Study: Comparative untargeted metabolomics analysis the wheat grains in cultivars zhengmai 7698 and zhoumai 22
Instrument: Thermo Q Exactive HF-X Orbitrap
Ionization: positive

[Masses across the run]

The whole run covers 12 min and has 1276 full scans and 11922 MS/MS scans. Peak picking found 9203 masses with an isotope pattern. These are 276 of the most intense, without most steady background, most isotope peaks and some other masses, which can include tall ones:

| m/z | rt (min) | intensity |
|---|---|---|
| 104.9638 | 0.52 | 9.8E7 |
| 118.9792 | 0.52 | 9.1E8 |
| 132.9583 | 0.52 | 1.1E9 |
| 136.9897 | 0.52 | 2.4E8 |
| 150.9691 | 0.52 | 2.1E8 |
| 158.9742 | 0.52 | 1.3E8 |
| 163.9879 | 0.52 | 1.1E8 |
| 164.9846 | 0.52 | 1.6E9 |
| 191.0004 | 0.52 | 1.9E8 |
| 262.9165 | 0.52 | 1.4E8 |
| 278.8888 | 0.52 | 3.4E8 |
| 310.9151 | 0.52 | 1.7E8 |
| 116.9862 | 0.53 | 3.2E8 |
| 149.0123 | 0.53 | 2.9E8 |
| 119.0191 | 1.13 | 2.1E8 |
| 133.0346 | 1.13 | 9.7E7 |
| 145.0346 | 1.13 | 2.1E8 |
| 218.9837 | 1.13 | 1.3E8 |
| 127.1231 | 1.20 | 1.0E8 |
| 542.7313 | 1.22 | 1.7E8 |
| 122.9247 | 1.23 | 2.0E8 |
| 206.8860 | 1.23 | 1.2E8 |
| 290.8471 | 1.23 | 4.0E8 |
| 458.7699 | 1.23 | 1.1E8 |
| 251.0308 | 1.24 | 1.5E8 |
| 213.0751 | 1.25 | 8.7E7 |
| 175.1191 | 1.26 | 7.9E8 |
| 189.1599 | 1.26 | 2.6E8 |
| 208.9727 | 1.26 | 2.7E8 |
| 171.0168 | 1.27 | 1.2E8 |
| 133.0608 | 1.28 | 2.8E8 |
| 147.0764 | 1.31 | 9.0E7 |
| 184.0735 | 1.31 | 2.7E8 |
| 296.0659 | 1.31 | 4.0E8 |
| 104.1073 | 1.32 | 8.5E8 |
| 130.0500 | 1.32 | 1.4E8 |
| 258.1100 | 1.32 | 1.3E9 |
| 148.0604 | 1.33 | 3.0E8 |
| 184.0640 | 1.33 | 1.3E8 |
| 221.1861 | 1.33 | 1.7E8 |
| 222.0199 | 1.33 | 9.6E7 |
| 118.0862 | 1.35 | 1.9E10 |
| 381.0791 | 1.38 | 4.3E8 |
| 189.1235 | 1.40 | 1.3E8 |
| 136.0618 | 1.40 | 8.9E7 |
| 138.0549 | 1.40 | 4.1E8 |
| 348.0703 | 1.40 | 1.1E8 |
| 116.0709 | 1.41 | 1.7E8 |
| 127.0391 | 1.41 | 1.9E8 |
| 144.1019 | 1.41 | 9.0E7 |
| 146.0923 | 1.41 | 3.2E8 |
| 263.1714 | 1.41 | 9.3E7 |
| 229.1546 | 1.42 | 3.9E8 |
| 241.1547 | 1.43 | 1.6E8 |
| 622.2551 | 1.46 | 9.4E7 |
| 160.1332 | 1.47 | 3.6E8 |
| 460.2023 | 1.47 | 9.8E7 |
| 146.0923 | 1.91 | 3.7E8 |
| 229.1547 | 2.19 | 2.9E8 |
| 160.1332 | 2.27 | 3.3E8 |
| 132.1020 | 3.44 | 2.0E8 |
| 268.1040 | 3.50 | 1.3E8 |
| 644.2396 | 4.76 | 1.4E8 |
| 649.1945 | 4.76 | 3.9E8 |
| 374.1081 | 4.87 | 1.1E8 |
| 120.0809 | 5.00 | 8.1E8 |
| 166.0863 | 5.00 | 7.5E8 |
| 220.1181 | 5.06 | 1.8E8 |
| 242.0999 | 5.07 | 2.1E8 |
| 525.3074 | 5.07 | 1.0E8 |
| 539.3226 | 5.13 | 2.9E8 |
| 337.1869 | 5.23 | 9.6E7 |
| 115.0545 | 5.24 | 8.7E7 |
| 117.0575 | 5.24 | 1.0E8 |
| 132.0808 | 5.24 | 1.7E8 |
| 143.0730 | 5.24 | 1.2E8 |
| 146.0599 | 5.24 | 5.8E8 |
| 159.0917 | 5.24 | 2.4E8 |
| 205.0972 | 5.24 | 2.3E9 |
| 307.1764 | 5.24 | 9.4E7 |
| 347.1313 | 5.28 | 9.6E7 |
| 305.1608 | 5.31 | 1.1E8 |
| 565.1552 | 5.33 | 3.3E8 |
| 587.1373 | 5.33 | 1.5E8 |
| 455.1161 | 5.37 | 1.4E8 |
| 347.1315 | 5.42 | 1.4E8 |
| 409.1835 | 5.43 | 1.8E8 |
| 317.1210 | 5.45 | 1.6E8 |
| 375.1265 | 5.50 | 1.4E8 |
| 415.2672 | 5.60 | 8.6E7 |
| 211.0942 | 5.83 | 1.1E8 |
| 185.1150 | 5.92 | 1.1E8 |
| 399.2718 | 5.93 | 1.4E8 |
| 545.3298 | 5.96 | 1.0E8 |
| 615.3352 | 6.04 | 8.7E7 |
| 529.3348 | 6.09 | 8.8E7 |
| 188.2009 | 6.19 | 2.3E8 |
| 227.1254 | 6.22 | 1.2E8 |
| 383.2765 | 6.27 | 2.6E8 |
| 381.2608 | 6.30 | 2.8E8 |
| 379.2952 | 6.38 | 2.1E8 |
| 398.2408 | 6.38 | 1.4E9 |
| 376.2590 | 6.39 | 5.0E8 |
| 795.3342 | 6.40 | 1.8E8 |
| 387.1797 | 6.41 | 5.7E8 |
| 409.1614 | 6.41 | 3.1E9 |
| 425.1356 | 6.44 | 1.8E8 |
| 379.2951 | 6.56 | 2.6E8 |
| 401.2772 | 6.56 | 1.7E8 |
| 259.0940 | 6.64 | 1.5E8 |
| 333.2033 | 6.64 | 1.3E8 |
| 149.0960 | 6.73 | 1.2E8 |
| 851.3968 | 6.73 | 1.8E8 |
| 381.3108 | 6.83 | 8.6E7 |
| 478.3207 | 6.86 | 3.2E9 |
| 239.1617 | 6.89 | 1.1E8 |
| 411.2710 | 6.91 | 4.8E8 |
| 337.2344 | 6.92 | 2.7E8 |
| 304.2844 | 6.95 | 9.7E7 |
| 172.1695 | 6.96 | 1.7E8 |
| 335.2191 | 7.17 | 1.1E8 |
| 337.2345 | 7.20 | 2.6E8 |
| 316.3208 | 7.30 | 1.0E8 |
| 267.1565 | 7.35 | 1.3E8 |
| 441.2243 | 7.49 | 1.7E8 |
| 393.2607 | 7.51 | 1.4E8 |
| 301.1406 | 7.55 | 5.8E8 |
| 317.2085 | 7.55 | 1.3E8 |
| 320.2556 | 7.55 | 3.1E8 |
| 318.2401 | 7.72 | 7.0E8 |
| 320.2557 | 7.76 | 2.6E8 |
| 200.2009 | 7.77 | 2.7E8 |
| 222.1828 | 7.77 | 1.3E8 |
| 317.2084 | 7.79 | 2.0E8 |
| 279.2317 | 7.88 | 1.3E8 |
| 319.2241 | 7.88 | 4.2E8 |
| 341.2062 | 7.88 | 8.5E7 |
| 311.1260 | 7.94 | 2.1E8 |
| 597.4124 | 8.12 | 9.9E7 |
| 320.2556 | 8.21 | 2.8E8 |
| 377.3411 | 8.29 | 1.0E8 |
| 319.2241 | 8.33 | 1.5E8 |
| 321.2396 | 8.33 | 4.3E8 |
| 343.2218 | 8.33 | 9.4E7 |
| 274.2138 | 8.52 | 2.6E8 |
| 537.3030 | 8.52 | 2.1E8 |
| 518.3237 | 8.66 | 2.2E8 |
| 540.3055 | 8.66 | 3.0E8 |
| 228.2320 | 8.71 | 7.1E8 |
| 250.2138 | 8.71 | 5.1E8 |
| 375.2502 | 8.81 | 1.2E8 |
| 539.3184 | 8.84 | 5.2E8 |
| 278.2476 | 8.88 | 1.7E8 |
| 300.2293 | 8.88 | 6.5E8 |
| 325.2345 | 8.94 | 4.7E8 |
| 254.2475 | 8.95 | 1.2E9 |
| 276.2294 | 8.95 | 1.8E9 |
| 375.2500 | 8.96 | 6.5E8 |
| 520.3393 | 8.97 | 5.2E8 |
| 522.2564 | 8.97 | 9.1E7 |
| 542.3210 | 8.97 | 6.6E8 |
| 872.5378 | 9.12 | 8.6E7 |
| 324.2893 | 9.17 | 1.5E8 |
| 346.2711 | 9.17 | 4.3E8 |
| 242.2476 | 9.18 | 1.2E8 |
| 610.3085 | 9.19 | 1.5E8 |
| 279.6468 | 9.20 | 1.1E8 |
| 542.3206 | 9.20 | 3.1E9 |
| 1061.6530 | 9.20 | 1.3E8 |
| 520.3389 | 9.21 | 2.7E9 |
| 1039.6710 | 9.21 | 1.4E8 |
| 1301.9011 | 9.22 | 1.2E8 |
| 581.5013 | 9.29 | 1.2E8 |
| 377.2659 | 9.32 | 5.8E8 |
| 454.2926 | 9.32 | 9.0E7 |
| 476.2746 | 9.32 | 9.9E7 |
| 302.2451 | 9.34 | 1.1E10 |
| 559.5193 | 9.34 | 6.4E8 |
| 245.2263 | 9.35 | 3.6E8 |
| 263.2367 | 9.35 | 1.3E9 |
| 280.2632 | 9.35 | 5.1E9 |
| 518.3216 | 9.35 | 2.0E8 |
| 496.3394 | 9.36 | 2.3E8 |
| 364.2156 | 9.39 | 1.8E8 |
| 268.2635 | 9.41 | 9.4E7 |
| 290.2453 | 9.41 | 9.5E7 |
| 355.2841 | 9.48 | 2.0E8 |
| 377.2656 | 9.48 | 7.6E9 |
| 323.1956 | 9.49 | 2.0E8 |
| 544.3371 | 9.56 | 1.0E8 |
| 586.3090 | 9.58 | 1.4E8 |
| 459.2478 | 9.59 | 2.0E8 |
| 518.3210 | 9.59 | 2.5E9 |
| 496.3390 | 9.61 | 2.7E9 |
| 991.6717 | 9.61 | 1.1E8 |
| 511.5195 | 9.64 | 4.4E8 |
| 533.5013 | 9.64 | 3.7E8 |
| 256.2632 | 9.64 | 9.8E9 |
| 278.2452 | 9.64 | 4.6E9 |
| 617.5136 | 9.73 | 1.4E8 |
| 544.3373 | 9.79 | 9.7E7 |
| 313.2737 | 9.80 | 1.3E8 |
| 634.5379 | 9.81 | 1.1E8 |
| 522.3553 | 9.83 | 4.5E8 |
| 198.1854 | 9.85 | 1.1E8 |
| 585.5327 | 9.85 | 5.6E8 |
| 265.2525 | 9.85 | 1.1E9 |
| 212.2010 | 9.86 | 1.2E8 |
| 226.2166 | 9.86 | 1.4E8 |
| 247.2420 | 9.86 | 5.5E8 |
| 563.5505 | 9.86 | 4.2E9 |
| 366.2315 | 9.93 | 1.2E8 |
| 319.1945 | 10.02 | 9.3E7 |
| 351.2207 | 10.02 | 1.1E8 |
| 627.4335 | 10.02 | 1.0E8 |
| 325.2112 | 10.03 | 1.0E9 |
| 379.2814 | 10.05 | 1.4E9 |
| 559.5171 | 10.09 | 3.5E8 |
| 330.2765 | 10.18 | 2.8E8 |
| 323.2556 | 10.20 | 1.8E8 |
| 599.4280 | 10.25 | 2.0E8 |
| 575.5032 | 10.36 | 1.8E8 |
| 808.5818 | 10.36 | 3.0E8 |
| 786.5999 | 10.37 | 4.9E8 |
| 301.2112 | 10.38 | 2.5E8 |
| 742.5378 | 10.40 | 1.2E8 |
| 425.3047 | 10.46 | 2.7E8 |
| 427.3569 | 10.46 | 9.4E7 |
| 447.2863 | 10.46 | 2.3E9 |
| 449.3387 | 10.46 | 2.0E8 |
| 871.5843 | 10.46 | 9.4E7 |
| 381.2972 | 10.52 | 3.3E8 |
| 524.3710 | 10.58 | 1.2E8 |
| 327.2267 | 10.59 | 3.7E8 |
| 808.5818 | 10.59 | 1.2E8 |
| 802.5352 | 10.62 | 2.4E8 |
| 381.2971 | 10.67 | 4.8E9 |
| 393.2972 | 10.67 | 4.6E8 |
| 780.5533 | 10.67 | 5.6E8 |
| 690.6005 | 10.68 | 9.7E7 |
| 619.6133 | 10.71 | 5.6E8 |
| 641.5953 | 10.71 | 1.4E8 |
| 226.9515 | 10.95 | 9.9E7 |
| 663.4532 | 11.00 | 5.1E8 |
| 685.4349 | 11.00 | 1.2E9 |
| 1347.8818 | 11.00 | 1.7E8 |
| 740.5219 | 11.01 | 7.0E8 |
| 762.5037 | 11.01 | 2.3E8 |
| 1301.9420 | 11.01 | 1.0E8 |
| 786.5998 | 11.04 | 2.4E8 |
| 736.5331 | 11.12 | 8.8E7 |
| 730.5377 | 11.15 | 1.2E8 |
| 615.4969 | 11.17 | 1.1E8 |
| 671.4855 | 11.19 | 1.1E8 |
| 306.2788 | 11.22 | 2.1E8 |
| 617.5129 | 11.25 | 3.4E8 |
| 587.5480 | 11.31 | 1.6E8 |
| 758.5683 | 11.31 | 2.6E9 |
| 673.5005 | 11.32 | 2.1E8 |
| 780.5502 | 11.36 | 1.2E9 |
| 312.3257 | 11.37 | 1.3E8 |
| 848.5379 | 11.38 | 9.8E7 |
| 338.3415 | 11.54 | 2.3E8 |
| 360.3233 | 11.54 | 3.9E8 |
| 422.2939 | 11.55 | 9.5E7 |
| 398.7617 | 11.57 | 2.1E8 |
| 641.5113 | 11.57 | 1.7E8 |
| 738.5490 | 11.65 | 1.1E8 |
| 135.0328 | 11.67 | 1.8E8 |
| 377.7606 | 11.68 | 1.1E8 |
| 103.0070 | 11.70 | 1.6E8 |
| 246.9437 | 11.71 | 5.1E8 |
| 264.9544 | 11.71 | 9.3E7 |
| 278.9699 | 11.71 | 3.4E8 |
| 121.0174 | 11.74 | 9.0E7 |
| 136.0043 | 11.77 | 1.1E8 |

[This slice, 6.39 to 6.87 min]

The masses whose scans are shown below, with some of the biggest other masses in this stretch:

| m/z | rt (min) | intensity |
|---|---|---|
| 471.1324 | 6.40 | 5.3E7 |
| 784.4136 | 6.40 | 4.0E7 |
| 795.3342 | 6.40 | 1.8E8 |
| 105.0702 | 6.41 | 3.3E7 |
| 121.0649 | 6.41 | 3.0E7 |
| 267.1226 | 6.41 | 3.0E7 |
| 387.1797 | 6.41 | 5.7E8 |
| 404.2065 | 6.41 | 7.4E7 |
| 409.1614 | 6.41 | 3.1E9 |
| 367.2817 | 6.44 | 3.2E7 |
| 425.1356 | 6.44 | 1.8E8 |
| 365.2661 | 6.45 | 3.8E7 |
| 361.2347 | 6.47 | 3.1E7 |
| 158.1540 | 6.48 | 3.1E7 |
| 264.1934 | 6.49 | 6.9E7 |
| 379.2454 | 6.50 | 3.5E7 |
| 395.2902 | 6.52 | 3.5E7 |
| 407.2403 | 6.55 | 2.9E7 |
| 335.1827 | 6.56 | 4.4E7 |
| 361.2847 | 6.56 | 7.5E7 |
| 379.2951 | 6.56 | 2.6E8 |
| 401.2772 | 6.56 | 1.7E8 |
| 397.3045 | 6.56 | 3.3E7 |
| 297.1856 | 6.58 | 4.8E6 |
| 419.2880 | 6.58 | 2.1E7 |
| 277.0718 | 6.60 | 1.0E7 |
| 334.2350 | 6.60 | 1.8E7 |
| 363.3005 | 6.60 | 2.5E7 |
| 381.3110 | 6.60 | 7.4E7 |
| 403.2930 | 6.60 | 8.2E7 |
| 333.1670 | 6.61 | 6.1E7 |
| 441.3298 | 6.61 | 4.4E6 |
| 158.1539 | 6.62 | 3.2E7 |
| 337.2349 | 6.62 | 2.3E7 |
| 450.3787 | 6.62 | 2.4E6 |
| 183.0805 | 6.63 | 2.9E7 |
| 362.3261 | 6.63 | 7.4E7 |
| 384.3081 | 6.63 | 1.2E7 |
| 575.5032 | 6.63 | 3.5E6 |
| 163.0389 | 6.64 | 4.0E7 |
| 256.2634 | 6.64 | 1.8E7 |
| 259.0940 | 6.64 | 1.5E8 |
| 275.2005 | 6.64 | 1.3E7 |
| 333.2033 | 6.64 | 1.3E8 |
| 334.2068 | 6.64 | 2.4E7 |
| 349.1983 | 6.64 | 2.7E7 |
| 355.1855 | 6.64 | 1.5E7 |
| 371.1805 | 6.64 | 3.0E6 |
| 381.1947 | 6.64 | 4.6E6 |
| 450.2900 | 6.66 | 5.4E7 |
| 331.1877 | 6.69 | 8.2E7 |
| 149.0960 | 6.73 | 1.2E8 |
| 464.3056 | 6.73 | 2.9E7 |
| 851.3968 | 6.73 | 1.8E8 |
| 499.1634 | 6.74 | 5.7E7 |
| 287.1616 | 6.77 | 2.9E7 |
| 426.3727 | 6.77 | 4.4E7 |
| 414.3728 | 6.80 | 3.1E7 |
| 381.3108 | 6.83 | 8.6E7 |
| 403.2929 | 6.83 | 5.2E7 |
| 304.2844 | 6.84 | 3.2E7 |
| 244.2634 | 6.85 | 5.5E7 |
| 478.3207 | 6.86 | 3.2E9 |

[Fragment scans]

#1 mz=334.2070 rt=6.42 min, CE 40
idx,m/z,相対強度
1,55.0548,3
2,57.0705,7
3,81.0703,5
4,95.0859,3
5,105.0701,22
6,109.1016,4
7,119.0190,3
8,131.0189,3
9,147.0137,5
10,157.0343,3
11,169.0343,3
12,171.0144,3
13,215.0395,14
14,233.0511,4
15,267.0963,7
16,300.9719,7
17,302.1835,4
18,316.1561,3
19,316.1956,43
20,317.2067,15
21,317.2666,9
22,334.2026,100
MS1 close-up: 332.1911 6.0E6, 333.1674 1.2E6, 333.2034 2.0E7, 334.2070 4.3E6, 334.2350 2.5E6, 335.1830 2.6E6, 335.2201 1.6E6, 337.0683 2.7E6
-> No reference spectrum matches. No formula scored well. Low-mass fragments fit 109.1016 C8H13+, 105.0701 C8H9+, 95.0859 C7H11+, 81.0703 C6H9+, 57.0705 C4H9+, 55.0548 C4H7+.

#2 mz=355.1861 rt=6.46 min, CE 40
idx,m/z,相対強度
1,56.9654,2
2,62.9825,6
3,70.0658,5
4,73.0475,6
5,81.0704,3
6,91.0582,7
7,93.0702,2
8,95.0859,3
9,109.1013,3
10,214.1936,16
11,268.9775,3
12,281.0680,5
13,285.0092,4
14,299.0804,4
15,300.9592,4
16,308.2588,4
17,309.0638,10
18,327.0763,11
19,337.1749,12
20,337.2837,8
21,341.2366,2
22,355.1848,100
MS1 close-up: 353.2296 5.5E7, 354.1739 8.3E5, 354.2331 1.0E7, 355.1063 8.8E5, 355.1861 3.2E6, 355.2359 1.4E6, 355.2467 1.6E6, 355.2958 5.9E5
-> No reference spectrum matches. No formula scored well. Low-mass fragments fit 109.1013 C8H13+, 95.0859 C7H11+, 93.0702 C7H9+, 81.0704 C6H9+, 70.0658 C4H8N+. Possible markers: 70.0658 (proline immonium). The spectrum may be mixed.

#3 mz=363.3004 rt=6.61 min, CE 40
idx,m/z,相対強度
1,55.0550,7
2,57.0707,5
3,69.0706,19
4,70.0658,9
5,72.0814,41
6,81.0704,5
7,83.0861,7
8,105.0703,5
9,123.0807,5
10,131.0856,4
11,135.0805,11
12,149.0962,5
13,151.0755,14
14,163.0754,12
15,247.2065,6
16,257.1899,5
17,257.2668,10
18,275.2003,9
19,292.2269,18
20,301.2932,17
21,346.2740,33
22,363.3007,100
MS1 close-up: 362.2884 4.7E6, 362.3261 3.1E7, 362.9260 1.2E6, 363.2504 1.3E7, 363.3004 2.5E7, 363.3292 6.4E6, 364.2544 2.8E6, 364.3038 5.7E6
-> Best ion formula, uncertain: C22H39N2O2+.
Assigned peaks:
- m/z 55.0550 C4H7+
- m/z 57.0707 C4H9+
- m/z 69.0706 C5H9+
- m/z 70.0658 C4H8N+
- m/z 72.0814 C4H10N+
- m/z 81.0704 C6H9+
- m/z 83.0861 C6H11+
- m/z 105.0703 C8H9+
- m/z 123.0807 C8H11O+
- m/z 131.0856 C10H11+
- m/z 135.0805 C9H11O+
- m/z 149.0962 C10H13O+
- m/z 151.0755 C9H11O2+
- m/z 163.0754 C10H11O2+
- m/z 247.2065 C17H27O+
- m/z 275.2003 C18H27O2+ loss of C4H12N2
- m/z 292.2269 C18H30NO2+ loss of C4H9N
- m/z 346.2740 C22H36NO2+ loss of NH3
- m/z 363.3007 precursor

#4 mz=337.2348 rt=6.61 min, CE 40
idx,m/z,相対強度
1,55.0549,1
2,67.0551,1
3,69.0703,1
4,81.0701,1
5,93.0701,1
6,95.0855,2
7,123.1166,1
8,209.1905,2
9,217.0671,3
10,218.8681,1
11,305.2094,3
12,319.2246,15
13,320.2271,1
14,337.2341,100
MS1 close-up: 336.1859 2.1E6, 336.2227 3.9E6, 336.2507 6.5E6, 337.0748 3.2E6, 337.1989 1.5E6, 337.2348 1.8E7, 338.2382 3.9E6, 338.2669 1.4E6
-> Likely formula C18H34O4 ([M+Na]+, ion C18H34NaO4+).
Assigned peaks:
- m/z 55.0549 C4H7+
- m/z 67.0551 C5H7+
- m/z 69.0703 C5H9+
- m/z 81.0701 C6H9+
- m/z 93.0701 C7H9+
- m/z 95.0855 C7H11+
- m/z 123.1166 C9H15+
- m/z 209.1905 C14H25O+
- m/z 305.2094 C17H30NaO3+ loss of CH4O
- m/z 319.2246 C18H32NaO3+ loss of H2O
- m/z 337.2341 precursor

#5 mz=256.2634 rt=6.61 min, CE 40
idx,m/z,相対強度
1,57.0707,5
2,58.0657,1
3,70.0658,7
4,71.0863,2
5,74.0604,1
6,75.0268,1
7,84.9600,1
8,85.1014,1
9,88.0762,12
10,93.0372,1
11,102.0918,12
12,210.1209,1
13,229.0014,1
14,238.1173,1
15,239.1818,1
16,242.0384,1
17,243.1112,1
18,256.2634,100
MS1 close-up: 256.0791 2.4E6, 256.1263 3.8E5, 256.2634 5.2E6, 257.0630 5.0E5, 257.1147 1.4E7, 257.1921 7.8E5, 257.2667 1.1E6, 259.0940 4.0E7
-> Composition C16H34NO+; not identified further. Likely class: Organonitrogen compounds.
Assigned peaks:
- m/z 57.0707 C4H9+
- m/z 58.0657 C3H8N+
- m/z 70.0658 C4H8N+
- m/z 71.0863 C5H11+
- m/z 74.0604 C3H8NO+
- m/z 85.1014 C6H13+
- m/z 88.0762 C4H10NO+
- m/z 102.0918 C5H12NO+
- m/z 256.2634 precursor

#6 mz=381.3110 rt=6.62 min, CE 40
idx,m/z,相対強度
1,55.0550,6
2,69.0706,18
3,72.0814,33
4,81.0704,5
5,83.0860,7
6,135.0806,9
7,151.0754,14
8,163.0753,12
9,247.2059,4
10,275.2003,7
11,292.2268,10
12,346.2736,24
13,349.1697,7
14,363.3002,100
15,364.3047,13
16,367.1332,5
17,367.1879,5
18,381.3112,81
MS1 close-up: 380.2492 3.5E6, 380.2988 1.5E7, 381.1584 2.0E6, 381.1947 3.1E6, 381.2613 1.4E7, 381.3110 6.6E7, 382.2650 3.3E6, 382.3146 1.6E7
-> Best ion formula, uncertain: C22H41N2O3+.
Assigned peaks:
- m/z 55.0550 C4H7+
- m/z 69.0706 C5H9+
- m/z 72.0814 C4H10N+
- m/z 81.0704 C6H9+
- m/z 83.0860 C6H11+
- m/z 135.0806 C9H11O+
- m/z 151.0754 C9H11O2+
- m/z 163.0753 C10H11O2+
- m/z 247.2059 C17H27O+
- m/z 292.2268 C18H30NO2+ loss of C4H11NO
- m/z 346.2736 C22H36NO2+ loss of H2O + NH3
- m/z 363.3002 C22H39N2O2+ loss of H2O
- m/z 381.3112 precursor

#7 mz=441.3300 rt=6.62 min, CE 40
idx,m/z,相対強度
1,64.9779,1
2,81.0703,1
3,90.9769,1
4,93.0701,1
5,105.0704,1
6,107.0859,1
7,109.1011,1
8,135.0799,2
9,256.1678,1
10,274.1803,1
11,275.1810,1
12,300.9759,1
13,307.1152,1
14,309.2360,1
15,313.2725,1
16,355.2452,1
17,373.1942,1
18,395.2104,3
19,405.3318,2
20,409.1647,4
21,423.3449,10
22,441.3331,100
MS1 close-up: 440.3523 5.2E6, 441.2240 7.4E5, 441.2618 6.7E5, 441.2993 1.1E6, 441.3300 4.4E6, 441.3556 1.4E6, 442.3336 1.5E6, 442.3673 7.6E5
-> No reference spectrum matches. No formula scored well. Low-mass fragments fit 109.1011 C8H13+, 107.0859 C8H11+, 105.0704 C8H9+, 93.0701 C7H9+, 81.0703 C6H9+. The spectrum may be mixed.

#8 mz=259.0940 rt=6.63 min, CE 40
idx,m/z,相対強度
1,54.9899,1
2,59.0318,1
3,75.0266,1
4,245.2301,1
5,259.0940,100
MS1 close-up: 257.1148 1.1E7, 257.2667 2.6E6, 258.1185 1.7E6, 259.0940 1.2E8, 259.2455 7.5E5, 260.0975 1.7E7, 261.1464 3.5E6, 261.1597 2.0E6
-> Composition C13H16NaO4+; not identified further. This ion alone may not settle the call.

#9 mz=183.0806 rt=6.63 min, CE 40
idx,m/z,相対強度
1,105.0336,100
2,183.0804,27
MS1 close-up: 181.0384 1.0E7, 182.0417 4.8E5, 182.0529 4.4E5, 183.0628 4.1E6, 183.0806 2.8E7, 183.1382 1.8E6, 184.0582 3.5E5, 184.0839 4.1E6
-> Likely Benzophenone, O=C(c1ccccc1)c1ccccc1 (C13H10O, [M+H]+). Likely class: Benzene and substituted derivatives.
Assigned peaks:
- m/z 105.0336 C7H5O+ benzoyl
- m/z 183.0804 precursor
Candidates for C13H10O [M+H]+, with the chance of each:
- Benzophenone, O=C(c1ccccc1)c1ccccc1 (0.71)
- something else (0.29)

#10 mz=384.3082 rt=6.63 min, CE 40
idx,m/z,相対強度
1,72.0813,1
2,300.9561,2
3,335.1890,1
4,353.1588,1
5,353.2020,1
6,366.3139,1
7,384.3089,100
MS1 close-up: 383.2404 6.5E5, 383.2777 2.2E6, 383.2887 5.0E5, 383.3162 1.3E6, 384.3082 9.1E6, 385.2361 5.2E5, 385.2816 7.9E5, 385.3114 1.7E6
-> Composition C20H43NNaO4+; not identified further. This ion alone may not settle the call.

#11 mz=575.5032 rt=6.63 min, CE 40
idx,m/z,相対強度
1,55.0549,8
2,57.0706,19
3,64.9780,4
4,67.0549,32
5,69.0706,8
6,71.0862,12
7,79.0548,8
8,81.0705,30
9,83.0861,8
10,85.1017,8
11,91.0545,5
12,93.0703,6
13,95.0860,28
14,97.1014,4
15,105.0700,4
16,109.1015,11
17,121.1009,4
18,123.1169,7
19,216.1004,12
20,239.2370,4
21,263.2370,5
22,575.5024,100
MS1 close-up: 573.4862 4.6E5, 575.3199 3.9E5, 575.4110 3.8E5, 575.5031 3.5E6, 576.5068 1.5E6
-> Likely formula C37H68O5 ([M+H-H2O]+, ion C37H67O4+). Likely class: Glycerolipids.
Assigned peaks:
- m/z 55.0549 C4H7+
- m/z 57.0706 C4H9+
- m/z 67.0549 C5H7+
- m/z 69.0706 C5H9+
- m/z 71.0862 C5H11+
- m/z 79.0548 C6H7+
- m/z 81.0705 C6H9+
- m/z 83.0861 C6H11+
- m/z 85.1017 C6H13+
- m/z 91.0545 C7H7+
- m/z 93.0703 C7H9+
- m/z 95.0860 C7H11+
- m/z 97.1014 C7H13+
- m/z 105.0700 C8H9+
- m/z 109.1015 C8H13+
- m/z 121.1009 C9H13+
- m/z 123.1169 C9H15+
- m/z 239.2370 C16H31O+
- m/z 263.2370 C18H31O+
- m/z 575.5024 precursor

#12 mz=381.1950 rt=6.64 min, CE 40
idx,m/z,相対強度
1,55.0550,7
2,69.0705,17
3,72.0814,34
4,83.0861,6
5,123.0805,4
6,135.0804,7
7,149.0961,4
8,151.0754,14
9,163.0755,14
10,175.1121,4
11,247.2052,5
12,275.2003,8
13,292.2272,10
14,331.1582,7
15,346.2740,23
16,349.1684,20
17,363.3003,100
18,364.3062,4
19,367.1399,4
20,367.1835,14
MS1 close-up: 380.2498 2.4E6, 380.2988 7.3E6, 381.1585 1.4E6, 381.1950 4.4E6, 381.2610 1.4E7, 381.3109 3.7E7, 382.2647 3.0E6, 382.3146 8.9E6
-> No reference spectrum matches. No formula scored well. Low-mass fragments fit 83.0861 C6H11+, 72.0814 C4H10N+, 69.0705 C5H9+, 55.0550 C4H7+. The spectrum may be mixed.

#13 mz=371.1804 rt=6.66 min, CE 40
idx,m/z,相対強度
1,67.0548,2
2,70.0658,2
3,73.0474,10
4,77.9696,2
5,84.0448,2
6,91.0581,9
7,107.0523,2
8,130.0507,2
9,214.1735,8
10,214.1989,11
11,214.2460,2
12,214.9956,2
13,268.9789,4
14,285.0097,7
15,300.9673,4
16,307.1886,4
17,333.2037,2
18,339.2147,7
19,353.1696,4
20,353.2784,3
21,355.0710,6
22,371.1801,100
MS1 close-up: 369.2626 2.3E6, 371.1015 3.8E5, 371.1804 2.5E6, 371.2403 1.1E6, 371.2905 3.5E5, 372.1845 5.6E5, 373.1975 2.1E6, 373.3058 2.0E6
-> Reads as metal adduct ion.

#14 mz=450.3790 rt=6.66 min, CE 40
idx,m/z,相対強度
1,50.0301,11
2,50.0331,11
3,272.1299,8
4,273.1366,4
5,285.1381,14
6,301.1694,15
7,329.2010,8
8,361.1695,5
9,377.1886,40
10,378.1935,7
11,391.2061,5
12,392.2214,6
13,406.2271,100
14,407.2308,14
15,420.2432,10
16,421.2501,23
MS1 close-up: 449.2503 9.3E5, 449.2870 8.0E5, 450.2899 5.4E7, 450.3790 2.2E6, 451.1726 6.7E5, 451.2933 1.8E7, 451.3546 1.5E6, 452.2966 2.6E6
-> Composition C24H52NO6+; not identified further. A better scan would help confirm this. The spectrum may be mixed.

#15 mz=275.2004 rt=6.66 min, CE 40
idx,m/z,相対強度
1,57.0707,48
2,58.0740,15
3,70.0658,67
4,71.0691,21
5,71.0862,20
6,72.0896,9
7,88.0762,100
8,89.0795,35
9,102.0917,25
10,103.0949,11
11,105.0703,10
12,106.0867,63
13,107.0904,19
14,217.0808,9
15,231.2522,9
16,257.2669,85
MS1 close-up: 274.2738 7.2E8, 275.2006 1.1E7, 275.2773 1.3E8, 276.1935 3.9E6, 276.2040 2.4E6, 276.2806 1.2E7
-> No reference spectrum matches. No formula scored well. Low-mass fragments fit 105.0703 C8H9+, 71.0862 C5H11+, 70.0658 C4H8N+, 57.0707 C4H9+. Possible markers: 70.0658 (proline immonium). The spectrum may be mixed.

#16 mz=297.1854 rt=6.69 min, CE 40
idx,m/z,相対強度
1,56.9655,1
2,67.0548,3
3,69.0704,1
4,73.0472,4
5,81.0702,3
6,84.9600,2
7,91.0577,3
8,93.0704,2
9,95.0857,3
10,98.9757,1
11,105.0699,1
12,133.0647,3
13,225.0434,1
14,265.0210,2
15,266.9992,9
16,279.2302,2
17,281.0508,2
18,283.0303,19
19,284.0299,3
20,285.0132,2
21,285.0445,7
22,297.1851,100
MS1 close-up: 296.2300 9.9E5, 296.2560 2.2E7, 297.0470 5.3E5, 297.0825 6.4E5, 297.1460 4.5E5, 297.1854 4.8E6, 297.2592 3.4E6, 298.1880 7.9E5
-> Best ion formula, uncertain: C20H25O2+. This spectrum alone may not be enough to confirm it. The spectrum may be mixed.

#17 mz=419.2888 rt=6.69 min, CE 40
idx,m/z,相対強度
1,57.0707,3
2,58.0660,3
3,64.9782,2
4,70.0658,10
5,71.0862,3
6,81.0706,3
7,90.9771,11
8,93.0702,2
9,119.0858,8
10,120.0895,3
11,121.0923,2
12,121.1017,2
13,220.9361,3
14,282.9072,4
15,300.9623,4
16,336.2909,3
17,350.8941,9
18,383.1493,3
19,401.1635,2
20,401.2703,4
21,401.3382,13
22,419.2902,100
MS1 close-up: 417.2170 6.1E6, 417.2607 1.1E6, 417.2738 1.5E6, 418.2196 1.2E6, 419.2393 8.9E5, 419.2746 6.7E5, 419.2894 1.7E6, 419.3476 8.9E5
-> Best ion formula, uncertain: C22H40N2NaO4+. This ion alone may not settle the call. The spectrum may be mixed.

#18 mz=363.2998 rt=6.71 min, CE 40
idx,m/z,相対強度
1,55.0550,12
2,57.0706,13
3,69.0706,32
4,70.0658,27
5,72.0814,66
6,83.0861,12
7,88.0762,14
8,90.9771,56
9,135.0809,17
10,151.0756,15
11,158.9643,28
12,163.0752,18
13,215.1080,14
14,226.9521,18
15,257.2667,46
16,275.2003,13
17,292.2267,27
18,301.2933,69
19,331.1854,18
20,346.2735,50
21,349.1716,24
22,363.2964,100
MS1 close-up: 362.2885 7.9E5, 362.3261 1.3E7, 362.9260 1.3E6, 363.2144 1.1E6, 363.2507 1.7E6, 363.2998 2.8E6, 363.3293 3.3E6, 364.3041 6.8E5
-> Appears at about the same time as scan 6, and the two masses fit one molecule, C22H40N2O3, as [M+H]+ there and [M+H-H2O]+ here. Going by this scan only: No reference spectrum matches. No formula scored well. Losses from the precursor: NH3 to 346.2735. Low-mass fragments fit 135.0809 C9H11O+, 88.0762 C4H10NO+, 83.0861 C6H11+, 72.0814 C4H10N+, 70.0658 C4H8N+, 69.0706 C5H9+, 57.0706 C4H9+, 55.0550 C4H7+. Possible markers: 70.0658 (proline immonium). The spectrum may be mixed.

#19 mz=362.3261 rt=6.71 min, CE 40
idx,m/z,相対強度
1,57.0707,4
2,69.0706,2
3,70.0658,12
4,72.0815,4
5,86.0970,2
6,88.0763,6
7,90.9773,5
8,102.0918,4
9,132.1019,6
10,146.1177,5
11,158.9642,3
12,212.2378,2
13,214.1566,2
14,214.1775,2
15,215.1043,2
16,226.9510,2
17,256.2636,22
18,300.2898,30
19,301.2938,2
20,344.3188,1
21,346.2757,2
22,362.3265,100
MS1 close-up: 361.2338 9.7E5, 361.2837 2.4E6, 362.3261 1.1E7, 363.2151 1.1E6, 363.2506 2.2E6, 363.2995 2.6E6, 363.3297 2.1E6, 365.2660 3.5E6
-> Composition C20H44NO4+; not identified further. Likely class: Organonitrogen compounds.
Assigned peaks:
- m/z 57.0707 C4H9+
- m/z 69.0706 C5H9+
- m/z 70.0658 C4H8N+
- m/z 72.0815 C4H10N+
- m/z 86.0970 C5H12N+
- m/z 88.0763 C4H10NO+
- m/z 102.0918 C5H12NO+
- m/z 132.1019 C6H14NO2+
- m/z 146.1177 C7H16NO2+
- m/z 212.2378 C14H30N+
- m/z 256.2636 C16H34NO+
- m/z 300.2898 C18H38NO2+ loss of C2H6O2
- m/z 362.3265 precursor

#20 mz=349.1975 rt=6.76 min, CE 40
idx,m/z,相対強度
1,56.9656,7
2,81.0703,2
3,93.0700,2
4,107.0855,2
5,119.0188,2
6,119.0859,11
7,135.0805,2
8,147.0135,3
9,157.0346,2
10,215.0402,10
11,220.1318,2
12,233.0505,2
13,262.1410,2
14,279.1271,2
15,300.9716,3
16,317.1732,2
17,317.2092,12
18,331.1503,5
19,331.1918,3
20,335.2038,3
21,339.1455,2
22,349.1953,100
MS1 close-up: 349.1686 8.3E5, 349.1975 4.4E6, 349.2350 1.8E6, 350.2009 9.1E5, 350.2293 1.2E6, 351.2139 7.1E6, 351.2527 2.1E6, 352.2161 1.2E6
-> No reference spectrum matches. No formula scored well. Losses from the precursor: CH4O to 317.1732. Low-mass fragments fit 135.0805 C9H11O+, 119.0859 C9H11+, 107.0855 C8H11+, 93.0700 C7H9+, 81.0703 C6H9+.

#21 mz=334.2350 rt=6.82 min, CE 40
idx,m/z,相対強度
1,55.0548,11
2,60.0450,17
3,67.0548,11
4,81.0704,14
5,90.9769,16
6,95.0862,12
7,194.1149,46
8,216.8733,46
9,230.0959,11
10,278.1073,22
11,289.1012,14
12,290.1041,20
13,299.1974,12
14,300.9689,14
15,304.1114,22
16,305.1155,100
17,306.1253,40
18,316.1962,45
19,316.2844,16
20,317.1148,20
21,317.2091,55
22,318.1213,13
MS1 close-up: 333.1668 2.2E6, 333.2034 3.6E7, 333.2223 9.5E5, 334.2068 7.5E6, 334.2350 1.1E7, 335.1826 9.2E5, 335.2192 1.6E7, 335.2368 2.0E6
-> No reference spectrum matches. No formula scored well. Losses from the precursor: NH3 to 317.2091. Low-mass fragments fit 95.0862 C7H11+, 81.0704 C6H9+, 67.0548 C5H7+, 60.0450 C2H6NO+, 55.0548 C4H7+.

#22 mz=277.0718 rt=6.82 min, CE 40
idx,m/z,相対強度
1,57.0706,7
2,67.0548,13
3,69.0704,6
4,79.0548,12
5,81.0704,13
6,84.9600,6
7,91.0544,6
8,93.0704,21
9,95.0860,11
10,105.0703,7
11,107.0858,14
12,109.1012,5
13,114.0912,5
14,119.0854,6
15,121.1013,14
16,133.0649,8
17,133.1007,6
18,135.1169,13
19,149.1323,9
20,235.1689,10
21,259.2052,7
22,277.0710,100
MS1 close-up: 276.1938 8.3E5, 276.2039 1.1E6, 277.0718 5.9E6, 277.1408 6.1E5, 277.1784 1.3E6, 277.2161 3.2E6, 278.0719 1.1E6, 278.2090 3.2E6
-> Best ion formula, uncertain: C14H13O6+. This spectrum alone may not be enough to confirm it. The spectrum may be mixed.

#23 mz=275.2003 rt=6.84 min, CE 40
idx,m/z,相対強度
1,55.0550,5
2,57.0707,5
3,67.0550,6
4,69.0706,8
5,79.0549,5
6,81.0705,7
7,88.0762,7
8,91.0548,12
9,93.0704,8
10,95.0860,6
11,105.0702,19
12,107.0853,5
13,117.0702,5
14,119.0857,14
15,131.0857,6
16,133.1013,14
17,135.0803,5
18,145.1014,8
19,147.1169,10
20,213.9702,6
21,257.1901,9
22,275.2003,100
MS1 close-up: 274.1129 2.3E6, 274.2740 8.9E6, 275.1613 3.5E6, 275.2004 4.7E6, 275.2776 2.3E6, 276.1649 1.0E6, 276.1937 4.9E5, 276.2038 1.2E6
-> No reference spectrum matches. No formula scored well. Losses from the precursor: H2O to 257.1901. Low-mass fragments fit 147.1169 C11H15+, 145.1014 C11H13+, 133.1013 C10H13+, 131.0857 C10H11+, 119.0857 C9H11+, 117.0702 C9H9+, 107.0853 C8H11+, 105.0702 C8H9+, 95.0860 C7H11+, 93.0704 C7H9+, 91.0548 C7H7+, 81.0705 C6H9+, 79.0549 C6H7+, 69.0706 C5H9+, 67.0550 C5H7+, 55.0550 C4H7+. Possible markers: 91.0548 (benzyl or tropylium). The spectrum may be mixed.

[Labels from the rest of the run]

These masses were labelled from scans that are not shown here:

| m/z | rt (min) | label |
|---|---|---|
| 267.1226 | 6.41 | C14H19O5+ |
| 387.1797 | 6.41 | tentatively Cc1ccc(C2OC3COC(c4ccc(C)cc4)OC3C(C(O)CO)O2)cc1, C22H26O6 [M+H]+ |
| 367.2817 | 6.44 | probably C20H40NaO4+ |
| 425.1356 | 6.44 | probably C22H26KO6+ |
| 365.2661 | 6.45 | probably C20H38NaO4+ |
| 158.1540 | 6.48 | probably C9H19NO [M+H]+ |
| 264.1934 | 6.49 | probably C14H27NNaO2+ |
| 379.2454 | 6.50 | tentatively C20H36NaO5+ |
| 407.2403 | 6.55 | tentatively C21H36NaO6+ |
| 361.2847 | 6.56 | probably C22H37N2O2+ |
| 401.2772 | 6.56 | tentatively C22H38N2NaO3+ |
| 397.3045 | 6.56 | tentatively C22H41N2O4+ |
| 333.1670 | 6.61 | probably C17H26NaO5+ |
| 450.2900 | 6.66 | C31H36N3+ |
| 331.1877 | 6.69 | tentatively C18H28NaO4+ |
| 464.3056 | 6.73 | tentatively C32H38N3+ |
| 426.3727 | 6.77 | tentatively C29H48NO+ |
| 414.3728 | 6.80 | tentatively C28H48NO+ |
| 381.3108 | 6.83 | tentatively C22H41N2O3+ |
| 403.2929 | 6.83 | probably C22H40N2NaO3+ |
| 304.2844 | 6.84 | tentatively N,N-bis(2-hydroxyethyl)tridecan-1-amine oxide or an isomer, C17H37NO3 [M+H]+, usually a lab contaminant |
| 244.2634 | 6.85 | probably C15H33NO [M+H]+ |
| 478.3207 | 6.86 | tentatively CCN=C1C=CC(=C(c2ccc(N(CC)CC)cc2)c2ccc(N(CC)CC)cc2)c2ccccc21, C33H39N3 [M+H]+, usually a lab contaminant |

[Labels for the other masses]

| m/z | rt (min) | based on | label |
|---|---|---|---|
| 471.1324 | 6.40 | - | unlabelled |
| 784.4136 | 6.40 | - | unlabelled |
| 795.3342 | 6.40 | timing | probably [2M+Na]+ of the molecule that gives 387.1797 (C22H26O6) |
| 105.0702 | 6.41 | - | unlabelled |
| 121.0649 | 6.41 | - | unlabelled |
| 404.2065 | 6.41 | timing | probably [M+NH4]+ of the molecule that gives 387.1797 (C22H26O6) |
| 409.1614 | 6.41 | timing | probably [M+Na]+ of the molecule that gives 387.1797 (C22H26O6) |
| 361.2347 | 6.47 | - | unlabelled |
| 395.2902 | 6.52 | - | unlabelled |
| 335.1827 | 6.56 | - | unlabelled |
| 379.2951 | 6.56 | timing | probably [M+H-H2O]+ of the molecule that gives 397.3045 (tentatively C22H40N2O4) |
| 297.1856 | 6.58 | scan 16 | tentatively C20H25O2+ (the spectrum may be mixed) |
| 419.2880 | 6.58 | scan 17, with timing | probably [M+Na]+ of the molecule that gives 397.3045 (tentatively C22H40N2O4) |
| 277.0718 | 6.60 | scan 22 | tentatively C14H13O6+ (the spectrum may be mixed) |
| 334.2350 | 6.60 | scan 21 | unlabelled |
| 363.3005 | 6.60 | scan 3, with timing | probably [M+H-H2O]+ of the molecule that gives 381.3110 (tentatively C22H40N2O3) |
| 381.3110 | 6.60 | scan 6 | tentatively C22H41N2O3+, which with 403.2930 and 363.3005 fits [M+H]+ of C22H40N2O3 |
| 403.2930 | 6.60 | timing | probably [M+Na]+ of the molecule that gives 381.3110 (tentatively C22H40N2O3) |
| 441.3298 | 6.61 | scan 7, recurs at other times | unlabelled (perhaps background, or a peak's tail) |
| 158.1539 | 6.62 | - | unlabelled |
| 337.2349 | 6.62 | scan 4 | probably C18H34O4 [M+Na]+ |
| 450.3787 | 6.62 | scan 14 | probably C24H52NO6+ (the spectrum may be mixed) |
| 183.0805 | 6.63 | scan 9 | likely Benzophenone, C13H10O [M+H]+, usually a lab contaminant |
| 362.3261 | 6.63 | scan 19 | C20H44NO4+ |
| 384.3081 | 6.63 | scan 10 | probably C20H43NNaO4+ |
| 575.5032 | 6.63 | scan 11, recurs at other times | probably C37H68O5 [M+H-H2O]+ (perhaps background, or a peak's tail) |
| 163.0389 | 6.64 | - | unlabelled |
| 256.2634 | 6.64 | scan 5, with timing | C16H34NO+, probably an in-source fragment of the molecule that gives 362.3261 (C20H44NO4+) |
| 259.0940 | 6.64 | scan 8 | probably C13H16NaO4+ |
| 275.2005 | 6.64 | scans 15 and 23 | unlabelled |
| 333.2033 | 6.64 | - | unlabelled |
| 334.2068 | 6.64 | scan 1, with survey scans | probably an isotope peak of 333.2033 |
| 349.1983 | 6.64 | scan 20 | unlabelled |
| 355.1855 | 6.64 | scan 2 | unlabelled |
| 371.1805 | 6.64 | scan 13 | probably a metal adduct ion |
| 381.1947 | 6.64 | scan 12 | unlabelled |
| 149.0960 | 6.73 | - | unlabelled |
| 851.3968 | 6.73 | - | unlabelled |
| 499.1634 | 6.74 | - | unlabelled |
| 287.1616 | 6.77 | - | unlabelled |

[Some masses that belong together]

- At 6.41 min, 4 masses probably come from one molecule, tentatively Cc1ccc(C2OC3COC(c4ccc(C)cc4)OC3C(C(O)CO)O2)cc1 (C22H26O6): 387.1797 [M+H]+, 409.1614 [M+Na]+, 404.2065 [M+NH4]+ and 795.3342 [2M+Na]+.
- At 6.56 min, 3 masses probably come from one molecule, C22H40N2O4: 397.3045 [M+H]+, 419.2880 [M+Na]+ and 379.2951 [M+H-H2O]+.
- At 6.60 min, 3 masses probably come from one molecule, C22H40N2O3: 381.3110 [M+H]+, 403.2930 [M+Na]+ and 363.3005 [M+H-H2O]+.